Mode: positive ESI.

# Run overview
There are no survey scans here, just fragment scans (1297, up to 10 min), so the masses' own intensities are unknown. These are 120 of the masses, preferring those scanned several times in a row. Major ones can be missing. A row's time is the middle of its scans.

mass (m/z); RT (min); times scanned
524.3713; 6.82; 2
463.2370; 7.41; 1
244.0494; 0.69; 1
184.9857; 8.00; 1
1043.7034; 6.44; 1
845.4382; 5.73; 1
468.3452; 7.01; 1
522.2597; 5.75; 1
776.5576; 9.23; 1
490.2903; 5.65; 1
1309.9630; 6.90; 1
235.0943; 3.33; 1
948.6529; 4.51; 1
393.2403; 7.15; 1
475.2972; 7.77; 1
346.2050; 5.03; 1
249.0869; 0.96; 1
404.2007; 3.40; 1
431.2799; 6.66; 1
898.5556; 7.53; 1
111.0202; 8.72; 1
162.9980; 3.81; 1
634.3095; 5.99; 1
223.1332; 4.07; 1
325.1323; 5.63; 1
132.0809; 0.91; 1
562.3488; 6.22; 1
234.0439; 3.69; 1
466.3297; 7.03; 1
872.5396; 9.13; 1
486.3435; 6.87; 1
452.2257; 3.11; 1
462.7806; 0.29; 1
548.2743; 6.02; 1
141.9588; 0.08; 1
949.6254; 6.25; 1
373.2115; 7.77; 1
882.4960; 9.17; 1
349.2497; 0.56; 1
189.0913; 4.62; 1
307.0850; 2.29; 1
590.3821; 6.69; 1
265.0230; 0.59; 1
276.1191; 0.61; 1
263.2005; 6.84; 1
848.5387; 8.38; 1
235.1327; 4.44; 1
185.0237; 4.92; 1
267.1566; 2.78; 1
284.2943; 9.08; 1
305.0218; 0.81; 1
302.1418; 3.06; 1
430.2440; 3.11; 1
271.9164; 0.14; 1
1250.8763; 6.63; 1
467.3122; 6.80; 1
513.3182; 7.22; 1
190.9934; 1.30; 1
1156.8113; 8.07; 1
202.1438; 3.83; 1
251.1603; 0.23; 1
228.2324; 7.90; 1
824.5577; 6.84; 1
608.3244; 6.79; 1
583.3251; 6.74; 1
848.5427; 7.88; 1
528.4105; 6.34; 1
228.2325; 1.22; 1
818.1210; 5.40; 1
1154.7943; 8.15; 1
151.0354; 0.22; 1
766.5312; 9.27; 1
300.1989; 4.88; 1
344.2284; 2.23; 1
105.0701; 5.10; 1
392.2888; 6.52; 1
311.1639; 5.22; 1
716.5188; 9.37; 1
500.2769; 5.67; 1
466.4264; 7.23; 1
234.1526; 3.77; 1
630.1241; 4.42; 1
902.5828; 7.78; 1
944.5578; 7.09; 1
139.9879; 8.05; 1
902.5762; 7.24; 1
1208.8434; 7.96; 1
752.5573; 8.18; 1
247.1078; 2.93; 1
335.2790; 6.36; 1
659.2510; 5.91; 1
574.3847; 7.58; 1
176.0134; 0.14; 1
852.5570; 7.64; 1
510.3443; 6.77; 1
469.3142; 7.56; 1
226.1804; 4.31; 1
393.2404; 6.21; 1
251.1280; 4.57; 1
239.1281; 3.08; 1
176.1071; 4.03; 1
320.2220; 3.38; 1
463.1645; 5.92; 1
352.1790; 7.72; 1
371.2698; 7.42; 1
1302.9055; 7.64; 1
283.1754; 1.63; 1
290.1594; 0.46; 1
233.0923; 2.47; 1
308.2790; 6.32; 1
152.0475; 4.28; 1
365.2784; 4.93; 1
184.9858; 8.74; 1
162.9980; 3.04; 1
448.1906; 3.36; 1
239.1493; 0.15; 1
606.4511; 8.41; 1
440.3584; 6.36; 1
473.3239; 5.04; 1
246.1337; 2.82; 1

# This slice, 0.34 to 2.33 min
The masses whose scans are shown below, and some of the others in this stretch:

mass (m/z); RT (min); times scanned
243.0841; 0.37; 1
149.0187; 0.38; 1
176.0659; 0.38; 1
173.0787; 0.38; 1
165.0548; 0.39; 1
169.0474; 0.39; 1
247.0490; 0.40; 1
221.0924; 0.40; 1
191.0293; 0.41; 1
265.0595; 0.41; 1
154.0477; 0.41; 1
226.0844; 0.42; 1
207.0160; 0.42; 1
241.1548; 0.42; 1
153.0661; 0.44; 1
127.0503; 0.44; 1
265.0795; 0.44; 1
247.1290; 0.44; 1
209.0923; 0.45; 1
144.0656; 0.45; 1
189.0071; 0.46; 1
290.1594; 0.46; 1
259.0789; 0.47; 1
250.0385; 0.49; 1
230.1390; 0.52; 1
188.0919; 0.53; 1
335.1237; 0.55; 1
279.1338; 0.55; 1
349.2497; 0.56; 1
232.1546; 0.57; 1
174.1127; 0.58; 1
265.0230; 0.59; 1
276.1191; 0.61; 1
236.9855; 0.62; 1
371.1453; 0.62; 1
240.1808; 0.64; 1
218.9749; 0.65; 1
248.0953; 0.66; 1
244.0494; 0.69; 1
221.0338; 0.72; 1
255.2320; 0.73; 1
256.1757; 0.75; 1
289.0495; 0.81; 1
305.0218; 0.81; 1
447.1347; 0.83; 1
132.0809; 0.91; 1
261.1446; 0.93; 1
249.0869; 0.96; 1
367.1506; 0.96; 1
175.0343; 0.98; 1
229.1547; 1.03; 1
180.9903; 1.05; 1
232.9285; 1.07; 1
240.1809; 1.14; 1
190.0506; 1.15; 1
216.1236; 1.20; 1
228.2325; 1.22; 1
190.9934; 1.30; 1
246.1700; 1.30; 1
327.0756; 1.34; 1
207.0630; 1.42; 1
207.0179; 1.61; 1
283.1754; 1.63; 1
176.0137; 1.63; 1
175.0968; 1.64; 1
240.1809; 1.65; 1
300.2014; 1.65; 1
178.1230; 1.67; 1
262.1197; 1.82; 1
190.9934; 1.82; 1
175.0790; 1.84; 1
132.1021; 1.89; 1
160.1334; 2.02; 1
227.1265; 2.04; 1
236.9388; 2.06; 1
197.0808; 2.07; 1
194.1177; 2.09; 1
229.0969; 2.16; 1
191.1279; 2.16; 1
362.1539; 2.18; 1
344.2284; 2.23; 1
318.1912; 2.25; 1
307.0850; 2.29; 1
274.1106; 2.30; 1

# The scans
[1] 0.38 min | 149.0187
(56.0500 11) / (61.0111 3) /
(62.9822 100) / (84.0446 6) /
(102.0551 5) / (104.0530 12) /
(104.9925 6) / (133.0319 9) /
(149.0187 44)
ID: Unassigned.

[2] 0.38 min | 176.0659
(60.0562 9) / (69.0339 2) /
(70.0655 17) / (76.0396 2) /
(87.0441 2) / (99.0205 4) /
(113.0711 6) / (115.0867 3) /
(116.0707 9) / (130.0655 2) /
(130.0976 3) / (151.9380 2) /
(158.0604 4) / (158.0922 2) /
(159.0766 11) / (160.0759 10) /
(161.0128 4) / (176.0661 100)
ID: Fragments with one fitting formula: 113.0711 C5H9N2O+, 76.0396 C2H6NO2+.

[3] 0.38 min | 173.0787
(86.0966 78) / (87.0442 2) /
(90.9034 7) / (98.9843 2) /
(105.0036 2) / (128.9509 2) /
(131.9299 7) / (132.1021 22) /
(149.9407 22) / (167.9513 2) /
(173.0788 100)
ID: Reads as inorganic or metal-containing ion. A better scan would help confirm this.

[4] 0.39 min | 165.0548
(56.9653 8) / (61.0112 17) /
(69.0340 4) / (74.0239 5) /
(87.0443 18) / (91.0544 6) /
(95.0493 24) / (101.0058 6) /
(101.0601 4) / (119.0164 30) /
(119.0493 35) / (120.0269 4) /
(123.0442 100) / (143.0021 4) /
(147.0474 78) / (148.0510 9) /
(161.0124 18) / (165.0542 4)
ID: Ion formula C9H9O3+; adduct and structure open.

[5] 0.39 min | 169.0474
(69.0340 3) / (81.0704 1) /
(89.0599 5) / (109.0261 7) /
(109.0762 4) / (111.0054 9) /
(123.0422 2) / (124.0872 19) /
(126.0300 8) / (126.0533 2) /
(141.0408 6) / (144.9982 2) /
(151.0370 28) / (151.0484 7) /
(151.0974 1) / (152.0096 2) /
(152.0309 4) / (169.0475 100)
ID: Tentative composition C6H10NaO4+.
Structure candidates for C6H10O4 [M+Na]+, most likely first:
  3-hydroxy-5-oxohexanoic acid, CC(=O)CC(O)CC(=O)O 0.14
  5,6-dihydroxyhexane-2,3-dione, CC(=O)C(=O)CC(O)CO 0.05
  none of these 0.81
Assigned peaks:
  69.0340 C4H5O+ loss of C2H5NaO3
  89.0599 C4H9O2+ loss of C2HNaO2
  109.0261 C4H6NaO2+ loss of C2H4O2
  111.0054 C3H4NaO3+ loss of C3H6O
  123.0422 C5H8NaO2+ loss of CH2O2
  151.0370 C6H8NaO3+ loss of H2O
  169.0475 C6H10NaO4+ precursor

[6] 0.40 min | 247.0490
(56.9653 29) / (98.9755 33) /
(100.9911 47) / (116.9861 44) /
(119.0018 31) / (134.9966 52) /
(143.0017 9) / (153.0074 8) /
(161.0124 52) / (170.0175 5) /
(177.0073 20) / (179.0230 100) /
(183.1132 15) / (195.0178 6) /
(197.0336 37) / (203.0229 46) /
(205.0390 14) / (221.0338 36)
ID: Likely calcium adduct ion: CaC8H15O6+.

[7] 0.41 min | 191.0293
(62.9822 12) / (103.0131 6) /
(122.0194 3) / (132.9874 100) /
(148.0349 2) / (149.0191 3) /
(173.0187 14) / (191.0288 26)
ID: Reads as inorganic or metal-containing ion.

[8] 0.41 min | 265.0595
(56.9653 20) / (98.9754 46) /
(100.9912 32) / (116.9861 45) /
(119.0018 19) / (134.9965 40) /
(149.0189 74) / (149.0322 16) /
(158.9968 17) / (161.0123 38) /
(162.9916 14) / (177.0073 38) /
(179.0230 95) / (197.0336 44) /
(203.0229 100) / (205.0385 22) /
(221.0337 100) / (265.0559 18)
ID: Likely calcium adduct ion: CaC8H17O7+.

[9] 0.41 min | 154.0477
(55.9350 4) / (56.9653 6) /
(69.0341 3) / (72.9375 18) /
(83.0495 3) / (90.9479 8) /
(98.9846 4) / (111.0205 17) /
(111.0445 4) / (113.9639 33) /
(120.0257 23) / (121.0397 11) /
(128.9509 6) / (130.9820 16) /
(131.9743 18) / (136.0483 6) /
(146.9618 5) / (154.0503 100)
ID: Fragments with one fitting formula: 83.0495 C5H7O+, 69.0341 C4H5O+.

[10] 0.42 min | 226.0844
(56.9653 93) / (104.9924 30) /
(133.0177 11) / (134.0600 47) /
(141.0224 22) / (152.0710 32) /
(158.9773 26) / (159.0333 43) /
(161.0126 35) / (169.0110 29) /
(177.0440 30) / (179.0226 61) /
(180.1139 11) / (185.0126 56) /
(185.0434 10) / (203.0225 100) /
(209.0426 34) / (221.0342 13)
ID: Likely calcium adduct ion: CaC6H17N3O2Na+.

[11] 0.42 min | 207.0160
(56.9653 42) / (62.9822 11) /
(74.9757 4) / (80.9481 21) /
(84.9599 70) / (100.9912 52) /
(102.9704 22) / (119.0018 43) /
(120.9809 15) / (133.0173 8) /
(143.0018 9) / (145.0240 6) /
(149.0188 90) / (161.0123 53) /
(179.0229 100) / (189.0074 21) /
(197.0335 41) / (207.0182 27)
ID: Likely calcium adduct ion: CaC5H11O6+.

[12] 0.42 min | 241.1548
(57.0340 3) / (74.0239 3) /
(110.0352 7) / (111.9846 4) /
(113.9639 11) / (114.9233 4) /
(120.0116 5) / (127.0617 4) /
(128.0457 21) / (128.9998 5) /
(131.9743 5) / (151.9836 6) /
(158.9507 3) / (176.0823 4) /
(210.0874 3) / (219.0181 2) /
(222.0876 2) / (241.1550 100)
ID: Tentative composition C12H21N2O3+. A better scan would help confirm this.

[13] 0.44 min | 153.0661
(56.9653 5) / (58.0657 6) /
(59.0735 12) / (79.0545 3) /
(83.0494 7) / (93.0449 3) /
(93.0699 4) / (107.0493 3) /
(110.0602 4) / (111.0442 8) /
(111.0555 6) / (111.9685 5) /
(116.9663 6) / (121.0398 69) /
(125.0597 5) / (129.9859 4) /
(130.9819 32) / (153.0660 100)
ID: Ion C7H9N2O2+, likely [M+H]+ of C7H8N2O2; structure open.
Structure candidates for C7H8N2O2 [M+H]+, most likely first:
  methyl 3-(1H-imidazol-4-yl)prop-2-enoate, COC(=O)C=Cc1c[nH]cn1 0.15
  methyl 2-aminopyridine-3-carboxylate, COC(=O)c1cccnc1N 0.05
  none of these 0.80
Assigned peaks:
  79.0545 C6H7+ loss of CH2N2O2
  83.0494 C5H7O+ loss of C2H2N2O
  93.0449 C5H5N2+ loss of C2H4O2
  110.0602 C6H8NO+ loss of HNCO
  111.0442 C6H7O2+ loss of CH2N2
  111.0555 C5H7N2O+ loss of C2H2O
  121.0398 C6H5N2O+ loss of CH4O
  153.0660 C7H9N2O2+ precursor

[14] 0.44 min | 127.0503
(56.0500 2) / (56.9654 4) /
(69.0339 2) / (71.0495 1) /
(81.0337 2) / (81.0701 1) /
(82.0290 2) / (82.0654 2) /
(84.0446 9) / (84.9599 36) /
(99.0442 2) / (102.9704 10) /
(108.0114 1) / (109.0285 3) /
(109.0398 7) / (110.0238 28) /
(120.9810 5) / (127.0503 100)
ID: [M+H]+ of C5H6N2O2, probably Thymine, Cc1cnc(O)nc1O.

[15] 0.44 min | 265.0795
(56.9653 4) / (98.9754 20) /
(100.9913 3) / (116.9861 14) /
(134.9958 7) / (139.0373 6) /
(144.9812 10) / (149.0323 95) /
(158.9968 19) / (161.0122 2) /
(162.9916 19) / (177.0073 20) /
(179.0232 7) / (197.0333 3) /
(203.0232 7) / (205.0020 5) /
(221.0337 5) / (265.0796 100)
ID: [M+Na]+ of C10H14N2O5, probably Thymidine, Cc1cn(C2CC(O)C(CO)O2)c(=O)[nH]c1=O.

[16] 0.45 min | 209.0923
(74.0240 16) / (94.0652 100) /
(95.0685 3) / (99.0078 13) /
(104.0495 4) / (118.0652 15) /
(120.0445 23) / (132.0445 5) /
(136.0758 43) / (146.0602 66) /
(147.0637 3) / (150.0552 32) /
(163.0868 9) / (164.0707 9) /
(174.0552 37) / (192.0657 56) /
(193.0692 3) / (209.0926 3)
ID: Level 2: Kynurenine | C10H12N2O3 | [M+H]+ | Nc1ccccc1C(=O)CC(N)C(=O)O.
Assigned peaks:
  74.0240 C2H4NO2+ loss of C8H9NO
  94.0652 C6H8N+ loss of C4H5NO3
  99.0078 C4H3O3+ loss of C6H10N2
  104.0495 C7H6N+ loss of C3H7NO3
  118.0652 C8H8N+ loss of C2H5NO3
  120.0445 C7H6NO+ loss of C3H7NO2
  132.0445 C8H6NO+ loss of C2H7NO2
  136.0758 C8H10NO+ loss of C2H3NO2
  146.0602 C9H8NO+ loss of CH5NO2
  150.0552 C8H8NO2+ loss of C2H5NO
  163.0868 C9H11N2O+ loss of CH2O2
  164.0707 C9H10NO2+ loss of CH3NO
  174.0552 C10H8NO2+ loss of H2O + NH3
  192.0657 C10H10NO3+ loss of NH3
  209.0926 C10H13N2O3+ precursor

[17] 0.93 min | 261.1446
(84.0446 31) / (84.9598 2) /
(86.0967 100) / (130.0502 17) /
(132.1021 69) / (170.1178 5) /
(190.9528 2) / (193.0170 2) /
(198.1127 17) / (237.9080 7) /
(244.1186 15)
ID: C11H20N2O5, seen as [M+H]+. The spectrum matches gamma-Glutamylleucine, N(=C(O)CCC(N)C(=O)O)C(CC(C)C)C(=O)O (MSI level 2). A positional isomer or stereoisomer could give the same spectrum.
Assigned peaks:
  84.0446 C4H6NO+ loss of C7H15NO4
  86.0967 C5H12N+ loss of C6H9NO5
  130.0502 C5H8NO3+ loss of C6H13NO2
  132.1021 C6H14NO2+ loss of C5H7NO3
  170.1178 C9H16NO2+ loss of C2H5NO3
  198.1127 C10H16NO3+ loss of CH5NO2
  244.1186 C11H18NO5+ loss of NH3

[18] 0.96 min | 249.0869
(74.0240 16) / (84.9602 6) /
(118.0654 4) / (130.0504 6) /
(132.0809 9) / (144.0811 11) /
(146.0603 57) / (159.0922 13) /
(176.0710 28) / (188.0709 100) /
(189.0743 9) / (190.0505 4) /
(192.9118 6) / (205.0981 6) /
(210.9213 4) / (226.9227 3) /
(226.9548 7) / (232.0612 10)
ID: Ion C12H13N2O4+, likely [M+H]+ of C12H12N2O4; structure open.
Structure candidates for C12H12N2O4 [M+H]+, most likely first:
  3-(2-amino-2-carboxyethyl)indole-1-carboxylic acid, NC(Cc1cn(C(=O)O)c2ccccc12)C(=O)O 0.35
  2-(carboxyamino)-3-(1H-indol-3-yl)propanoic acid, O=C(O)NC(Cc1c[nH]c2ccccc12)C(=O)O 0.14
  none of these 0.51
Assigned peaks:
  74.0240 C2H4NO2+ loss of C10H9NO2
  130.0504 C5H8NO3+ loss of C7H5NO
  132.0809 C9H10N+ loss of C3H3NO4
  144.0811 C10H10N+ loss of C2H3NO4
  146.0603 C9H8NO+ loss of C3H5NO3
  159.0922 C10H11N2+ loss of C2H2O4
  176.0710 C10H10NO2+ loss of C2H3NO2
  188.0709 C11H10NO2+ loss of CH3NO2
  205.0981 C11H13N2O2+ loss of CO2
  232.0612 C12H10NO4+ loss of NH3

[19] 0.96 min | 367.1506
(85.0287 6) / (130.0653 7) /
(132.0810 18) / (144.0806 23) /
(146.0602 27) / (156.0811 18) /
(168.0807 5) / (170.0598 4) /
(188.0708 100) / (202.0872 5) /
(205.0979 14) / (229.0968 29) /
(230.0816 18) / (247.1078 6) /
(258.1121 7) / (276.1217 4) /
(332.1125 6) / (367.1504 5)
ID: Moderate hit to 1-beta-D-Glucopyranosyl-L-tryptophan, NC(Cc1cn(C2OC(CO)C(O)C(O)C2O)c2ccccc12)C(=O)O; C17H22N2O7 as [M+H]+. The formula is firmer than the structure. Class: Nucleoside and nucleotide analogues.
Assigned peaks:
  85.0287 C4H5O2+
  130.0653 C9H8N+
  132.0810 C9H10N+
  144.0806 C10H10N+
  146.0602 C9H8NO+
  156.0811 C11H10N+
  168.0807 C12H10N+ loss of C5H13NO7
  170.0598 C11H8NO+ loss of C6H15NO6
  188.0708 C11H10NO2+ loss of C6H13NO5
  202.0872 C12H12NO2+ loss of C5H11NO5
  229.0968 C13H13N2O2+ loss of C4H10O5
  230.0816 C13H12NO3+ loss of C4H11NO4
  258.1121 C15H16NO3+ loss of C2H7NO4
  332.1125 C17H18NO6+ loss of H2O + NH3
  367.1504 C17H23N2O7+ precursor

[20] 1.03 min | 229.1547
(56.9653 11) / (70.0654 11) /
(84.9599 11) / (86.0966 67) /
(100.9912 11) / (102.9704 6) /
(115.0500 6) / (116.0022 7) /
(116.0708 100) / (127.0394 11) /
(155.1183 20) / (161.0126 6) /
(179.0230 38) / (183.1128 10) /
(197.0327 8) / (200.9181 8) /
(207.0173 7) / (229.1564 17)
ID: Ion C11H21N2O3+, likely [M+H]+ of C11H20N2O3; structure open. Class: Carboxylic acids and derivatives.
Structure candidates for C11H20N2O3 [M+H]+, most likely first:
  H-Ile-Pro-OH, CCC(C)C(N)C(=O)N1CCCC1C(=O)O 0.31
  Leucylproline, CC(C)CC(N)C(=O)N1CCCC1C(=O)O 0.12
  CC(C)(C)C(N)C(=O)N1CCCC1C(=O)O 0.03
  none of these 0.54
Assigned peaks:
  70.0654 C4H8N+ loss of C7H13NO3
  86.0966 C5H12N+ loss of C6H9NO3
  115.0500 C4H7N2O2+ loss of C7H14O
  116.0708 C5H10NO2+ loss of C6H11NO
  127.0394 C6H7O3+ loss of C5H14N2
  155.1183 C8H15N2O+ loss of C3H6O2
  183.1128 C9H15N2O2+ loss of C2H6O
  229.1564 C11H21N2O3+ precursor

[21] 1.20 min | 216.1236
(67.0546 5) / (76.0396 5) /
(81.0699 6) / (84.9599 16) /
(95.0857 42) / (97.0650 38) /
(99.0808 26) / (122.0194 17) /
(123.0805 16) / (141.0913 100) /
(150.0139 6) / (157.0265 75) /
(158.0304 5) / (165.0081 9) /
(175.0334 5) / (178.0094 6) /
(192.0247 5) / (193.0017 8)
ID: Ion formula C10H18NO4+; adduct and structure open. Class: Carboxylic acids and derivatives.
Assigned peaks:
  67.0546 C5H7+ loss of C5H11NO4
  76.0396 C2H6NO2+ loss of C8H12O2
  81.0699 C6H9+ loss of C4H9NO4
  95.0857 C7H11+ loss of C3H7NO4
  97.0650 C6H9O+ loss of C4H9NO3
  99.0808 C6H11O+ loss of C4H7NO3
  123.0805 C8H11O+ loss of C2H7NO3
  141.0913 C8H13O2+ loss of C2H5NO2

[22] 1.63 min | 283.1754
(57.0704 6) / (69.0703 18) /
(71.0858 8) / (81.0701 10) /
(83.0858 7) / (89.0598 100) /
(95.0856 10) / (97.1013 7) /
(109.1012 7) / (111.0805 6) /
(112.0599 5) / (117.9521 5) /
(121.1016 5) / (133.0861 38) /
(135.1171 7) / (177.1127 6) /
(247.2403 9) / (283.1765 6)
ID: Best structure, with high confidence: Hexaethylene glycol, OCCOCCOCCOCCOCCOCCO (C12H26O7, [M+H]+).
Structure candidates for C12H26O7 [M+H]+, most likely first:
  Hexaethylene glycol, OCCOCCOCCOCCOCCOCCO 0.91
  none of these 0.09
Assigned peaks:
  57.0704 C4H9+
  69.0703 C5H9+
  71.0858 C5H11+
  81.0701 C6H9+
  83.0858 C6H11+
  89.0598 C4H9O2+ loss of C8H18O5
  95.0856 C7H11+
  97.1013 C7H13+
  109.1012 C8H13+
  111.0805 C7H11O+
  121.1016 C9H13+
  133.0861 C6H13O3+ loss of C6H14O4
  135.1171 C10H15+
  177.1127 C8H17O4+ loss of C4H10O3
  283.1765 C12H27O7+ precursor

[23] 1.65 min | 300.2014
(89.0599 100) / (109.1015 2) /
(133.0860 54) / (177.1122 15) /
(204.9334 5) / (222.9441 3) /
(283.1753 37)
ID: Appears at about the same time as scan 22, and the two masses fit one molecule, C12H26O7, as [M+H]+ there and [M+NH4]+ here. Best structure, with high confidence: Hexaethylene glycol, OCCOCCOCCOCCOCCOCCO (C12H26O7, [M+NH4]+).
Structure candidates for C12H26O7 [M+NH4]+, most likely first:
  Hexaethylene glycol, OCCOCCOCCOCCOCCOCCO 0.94
  none of these 0.06
Assigned peaks:
  89.0599 C4H9O2+
  133.0860 C6H13O3+
  283.1753 C12H27O7+ loss of NH3

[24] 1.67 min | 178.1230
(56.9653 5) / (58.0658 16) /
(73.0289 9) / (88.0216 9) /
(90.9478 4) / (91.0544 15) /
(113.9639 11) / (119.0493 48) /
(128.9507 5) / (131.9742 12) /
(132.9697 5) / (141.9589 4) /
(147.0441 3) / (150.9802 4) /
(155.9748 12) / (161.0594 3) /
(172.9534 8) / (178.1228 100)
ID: Ion formula C11H16NO+; adduct and structure open.
Assigned peaks:
  58.0658 C3H8N+ loss of C8H8O
  91.0544 C7H7+ loss of C4H9NO
  119.0493 C8H7O+ loss of C3H9N
  178.1228 C11H16NO+ precursor

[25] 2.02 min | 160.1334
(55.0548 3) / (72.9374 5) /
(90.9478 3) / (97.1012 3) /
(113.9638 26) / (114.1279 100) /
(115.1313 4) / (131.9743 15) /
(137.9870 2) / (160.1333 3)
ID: Ion formula C8H18NO2+; adduct and structure open. Class: Carboxylic acids and derivatives.
Assigned peaks:
  114.1279 C7H16N+ loss of CH2O2
  160.1333 C8H18NO2+ precursor

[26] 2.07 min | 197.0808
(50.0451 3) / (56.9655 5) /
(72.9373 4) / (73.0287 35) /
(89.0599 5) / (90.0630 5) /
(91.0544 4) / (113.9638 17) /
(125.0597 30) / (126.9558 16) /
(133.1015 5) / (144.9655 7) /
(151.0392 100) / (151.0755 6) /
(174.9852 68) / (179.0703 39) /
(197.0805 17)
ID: Ion C10H13O4+, likely [M+H]+ of C10H12O4; structure open. Class: Organooxygen compounds.
Structure candidates for C10H12O4 [M+H]+, most likely first:
  beta-Hydroxypropiovanillone, COc1cc(C(=O)CCO)ccc1O 0.20
  none of these 0.80
Assigned peaks:
  73.0287 C3H5O2+ loss of C7H8O2
  89.0599 C4H9O2+ loss of C6H4O2
  125.0597 C7H9O2+ loss of C3H4O2
  151.0392 C8H7O3+ loss of C2H6O
  151.0755 C9H11O2+ loss of CH2O2
  179.0703 C10H11O3+ loss of H2O
  197.0805 C10H13O4+ precursor

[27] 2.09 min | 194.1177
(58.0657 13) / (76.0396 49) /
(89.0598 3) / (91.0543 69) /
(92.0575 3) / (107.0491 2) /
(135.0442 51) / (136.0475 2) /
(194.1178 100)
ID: Ion formula C11H16NO2+; adduct and structure open.
Assigned peaks:
  58.0657 C3H8N+ loss of C8H8O2
  76.0396 C2H6NO2+ loss of C9H10
  91.0543 C7H7+ loss of C4H9NO2
  135.0442 C8H7O2+ loss of C3H9N
  194.1178 C11H16NO2+ precursor

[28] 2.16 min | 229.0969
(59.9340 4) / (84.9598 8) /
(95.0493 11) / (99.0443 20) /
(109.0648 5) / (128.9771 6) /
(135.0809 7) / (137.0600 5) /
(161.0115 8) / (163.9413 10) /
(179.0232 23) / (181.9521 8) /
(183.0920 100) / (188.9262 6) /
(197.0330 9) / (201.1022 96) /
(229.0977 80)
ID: Ion formula C13H13N2O2+; adduct and structure open.
Assigned peaks:
  95.0493 C6H7O+ loss of C7H6N2O
  99.0443 C5H7O2+ loss of C8H6N2
  109.0648 C7H9O+ loss of C6H4N2O
  135.0809 C9H11O+ loss of C4H2N2O
  137.0600 C8H9O2+ loss of C5H4N2
  183.0920 C12H11N2+ loss of CH2O2
  201.1022 C12H13N2O+ loss of CO
  229.0977 C13H13N2O2+ precursor

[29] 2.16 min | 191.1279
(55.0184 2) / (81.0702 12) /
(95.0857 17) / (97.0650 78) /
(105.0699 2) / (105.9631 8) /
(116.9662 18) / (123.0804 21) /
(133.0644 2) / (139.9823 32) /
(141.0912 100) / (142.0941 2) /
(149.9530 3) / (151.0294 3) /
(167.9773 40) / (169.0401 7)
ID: Ion C9H19O4+, likely [M+H]+ of C9H18O4; structure open.
Assigned peaks:
  81.0702 C6H9+
  95.0857 C7H11+
  97.0650 C6H9O+
  123.0804 C8H11O+
  141.0912 C8H13O2+

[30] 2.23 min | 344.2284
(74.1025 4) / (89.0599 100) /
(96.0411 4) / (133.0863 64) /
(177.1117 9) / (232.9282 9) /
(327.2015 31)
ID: Best structure, with high confidence: heptaethylene glycol, OCCOCCOCCOCCOCCOCCOCCO (C14H30O8, [M+NH4]+). Class: Organooxygen compounds.
Structure candidates for C14H30O8 [M+NH4]+, most likely first:
  heptaethylene glycol, OCCOCCOCCOCCOCCOCCOCCO 0.95
  none of these 0.05
Assigned peaks:
  89.0599 C4H9O2+
  133.0863 C6H13O3+
  177.1117 C8H17O4+
  327.2015 C14H31O8+ loss of NH3

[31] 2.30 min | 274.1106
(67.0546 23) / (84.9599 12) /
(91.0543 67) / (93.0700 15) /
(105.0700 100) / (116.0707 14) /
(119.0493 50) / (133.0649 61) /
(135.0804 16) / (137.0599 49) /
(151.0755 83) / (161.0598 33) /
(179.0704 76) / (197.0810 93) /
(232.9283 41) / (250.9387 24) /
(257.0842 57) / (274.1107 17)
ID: Tentative composition C12H20NO4S+.
Assigned peaks:
  67.0546 C5H7+
  91.0543 C7H7+ loss of C5H13NO4S
  93.0700 C7H9+ loss of C5H11NO4S
  105.0700 C8H9+ loss of C4H11NO4S
  119.0493 C8H7O+
  133.0649 C9H9O+
  135.0804 C9H11O+ loss of C3H9NO3S
  137.0599 C8H9O2+ loss of C4H11NO2S
  151.0755 C9H11O2+ loss of C3H9NO2S
  161.0598 C10H9O2+
  179.0704 C10H11O3+
  197.0810 C10H13O4+ loss of C2H7NS
  257.0842 C12H17O4S+ loss of NH3
  274.1107 C12H20NO4S+ precursor

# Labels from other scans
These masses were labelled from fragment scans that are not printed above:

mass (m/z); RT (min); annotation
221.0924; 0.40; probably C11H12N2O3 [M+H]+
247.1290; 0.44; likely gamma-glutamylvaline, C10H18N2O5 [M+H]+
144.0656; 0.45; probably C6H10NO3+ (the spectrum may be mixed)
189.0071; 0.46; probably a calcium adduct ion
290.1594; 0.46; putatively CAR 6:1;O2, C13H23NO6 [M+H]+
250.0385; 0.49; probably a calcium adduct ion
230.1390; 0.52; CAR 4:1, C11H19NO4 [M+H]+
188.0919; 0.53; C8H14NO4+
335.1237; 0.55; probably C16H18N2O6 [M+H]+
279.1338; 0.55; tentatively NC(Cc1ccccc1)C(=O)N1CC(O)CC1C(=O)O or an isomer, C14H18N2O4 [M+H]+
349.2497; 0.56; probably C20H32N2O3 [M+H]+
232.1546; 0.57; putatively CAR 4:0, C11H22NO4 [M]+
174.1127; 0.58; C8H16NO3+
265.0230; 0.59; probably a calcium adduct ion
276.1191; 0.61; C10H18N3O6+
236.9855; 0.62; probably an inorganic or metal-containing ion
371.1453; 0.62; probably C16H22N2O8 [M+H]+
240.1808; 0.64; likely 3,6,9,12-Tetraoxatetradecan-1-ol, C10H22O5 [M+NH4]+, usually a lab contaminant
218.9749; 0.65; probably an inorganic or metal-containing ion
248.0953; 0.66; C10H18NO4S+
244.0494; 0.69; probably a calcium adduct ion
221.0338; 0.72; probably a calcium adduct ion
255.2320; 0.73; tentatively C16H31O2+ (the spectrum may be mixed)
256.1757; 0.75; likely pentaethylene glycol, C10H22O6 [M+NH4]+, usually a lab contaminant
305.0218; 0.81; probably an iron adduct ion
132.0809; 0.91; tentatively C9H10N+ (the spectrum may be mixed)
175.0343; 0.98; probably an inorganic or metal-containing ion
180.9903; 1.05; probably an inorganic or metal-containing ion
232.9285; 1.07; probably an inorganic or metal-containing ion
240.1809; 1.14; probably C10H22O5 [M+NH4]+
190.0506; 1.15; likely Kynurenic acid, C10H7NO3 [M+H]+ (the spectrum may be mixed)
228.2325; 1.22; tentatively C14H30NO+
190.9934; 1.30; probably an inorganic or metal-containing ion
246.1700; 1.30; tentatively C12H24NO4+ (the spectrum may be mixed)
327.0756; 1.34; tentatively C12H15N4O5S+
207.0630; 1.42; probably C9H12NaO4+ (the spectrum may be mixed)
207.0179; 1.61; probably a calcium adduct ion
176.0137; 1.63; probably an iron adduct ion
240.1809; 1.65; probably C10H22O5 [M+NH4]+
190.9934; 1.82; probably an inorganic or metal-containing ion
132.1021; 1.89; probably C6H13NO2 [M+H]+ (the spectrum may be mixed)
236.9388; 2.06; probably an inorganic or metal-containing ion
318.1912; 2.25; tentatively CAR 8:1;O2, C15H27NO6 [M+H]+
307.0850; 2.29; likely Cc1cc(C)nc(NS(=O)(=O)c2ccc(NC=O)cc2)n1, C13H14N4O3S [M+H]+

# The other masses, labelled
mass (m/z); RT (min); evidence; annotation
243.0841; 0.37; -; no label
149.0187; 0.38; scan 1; no label
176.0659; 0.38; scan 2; no label
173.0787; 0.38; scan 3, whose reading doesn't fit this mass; no label
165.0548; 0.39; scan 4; probably C9H9O3+
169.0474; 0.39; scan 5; tentatively C6H10NaO4+
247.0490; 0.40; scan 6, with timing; probably [M+K]+ of the molecule that gives 209.0923 (putatively Kynurenine)
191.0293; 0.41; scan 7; probably an inorganic or metal-containing ion
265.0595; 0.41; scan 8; probably a calcium adduct ion
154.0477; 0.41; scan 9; no label
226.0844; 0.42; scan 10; probably a calcium adduct ion
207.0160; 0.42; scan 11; probably a calcium adduct ion
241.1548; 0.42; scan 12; tentatively C12H21N2O3+
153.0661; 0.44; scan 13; probably C7H8N2O2 [M+H]+
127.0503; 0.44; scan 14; likely Thymine, C5H6N2O2 [M+H]+
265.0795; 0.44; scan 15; likely Thymidine, C10H14N2O5 [M+Na]+
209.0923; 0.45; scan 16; putatively Kynurenine, C10H12N2O3 [M+H]+
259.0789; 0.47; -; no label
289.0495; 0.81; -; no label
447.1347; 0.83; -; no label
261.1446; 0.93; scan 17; putatively gamma-Glutamylleucine or an isomer, C11H20N2O5 [M+H]+
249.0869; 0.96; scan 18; probably C12H12N2O4 [M+H]+
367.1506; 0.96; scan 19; tentatively 1-beta-D-Glucopyranosyl-L-tryptophan or an isomer, C17H22N2O7 [M+H]+
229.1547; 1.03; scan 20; probably C11H20N2O3 [M+H]+
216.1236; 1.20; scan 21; C10H18NO4+
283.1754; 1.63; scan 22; Hexaethylene glycol, C12H26O7 [M+H]+, usually a lab contaminant
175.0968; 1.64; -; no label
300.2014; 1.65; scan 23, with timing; probably [M+NH4]+ of the molecule that gives 283.1754 (Hexaethylene glycol), usually a lab contaminant
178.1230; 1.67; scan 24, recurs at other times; C11H16NO+ (perhaps background, or a peak's tail)
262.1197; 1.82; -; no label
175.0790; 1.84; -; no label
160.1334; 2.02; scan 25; C8H18NO2+
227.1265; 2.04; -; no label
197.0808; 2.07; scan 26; probably C10H12O4 [M+H]+
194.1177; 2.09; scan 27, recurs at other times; C11H16NO2+ (perhaps background, or a peak's tail)
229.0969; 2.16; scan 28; C13H13N2O2+
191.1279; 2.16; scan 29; probably C9H18O4 [M+H]+
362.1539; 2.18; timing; probably [M+2Na-H]+ of the molecule that gives 318.1912 (tentatively CAR 8:1;O2)
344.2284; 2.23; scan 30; heptaethylene glycol, C14H30O8 [M+NH4]+, usually a lab contaminant
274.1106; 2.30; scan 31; tentatively C12H20NO4S+

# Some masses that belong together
- At 0.45 min, 2 masses probably come from one molecule, putatively Kynurenine (C10H12N2O3): 209.0923 [M+H]+ and 247.0490 [M+K]+.
- At 1.63 min, 2 masses probably come from one molecule, Hexaethylene glycol (C12H26O7), usually a lab contaminant: 283.1754 [M+H]+ and 300.2014 [M+NH4]+.
- At 2.25 min, 2 masses probably come from one molecule, tentatively CAR 8:1;O2 (C15H27NO6): 318.1912 [M+H]+ and 362.1539 [M+2Na-H]+.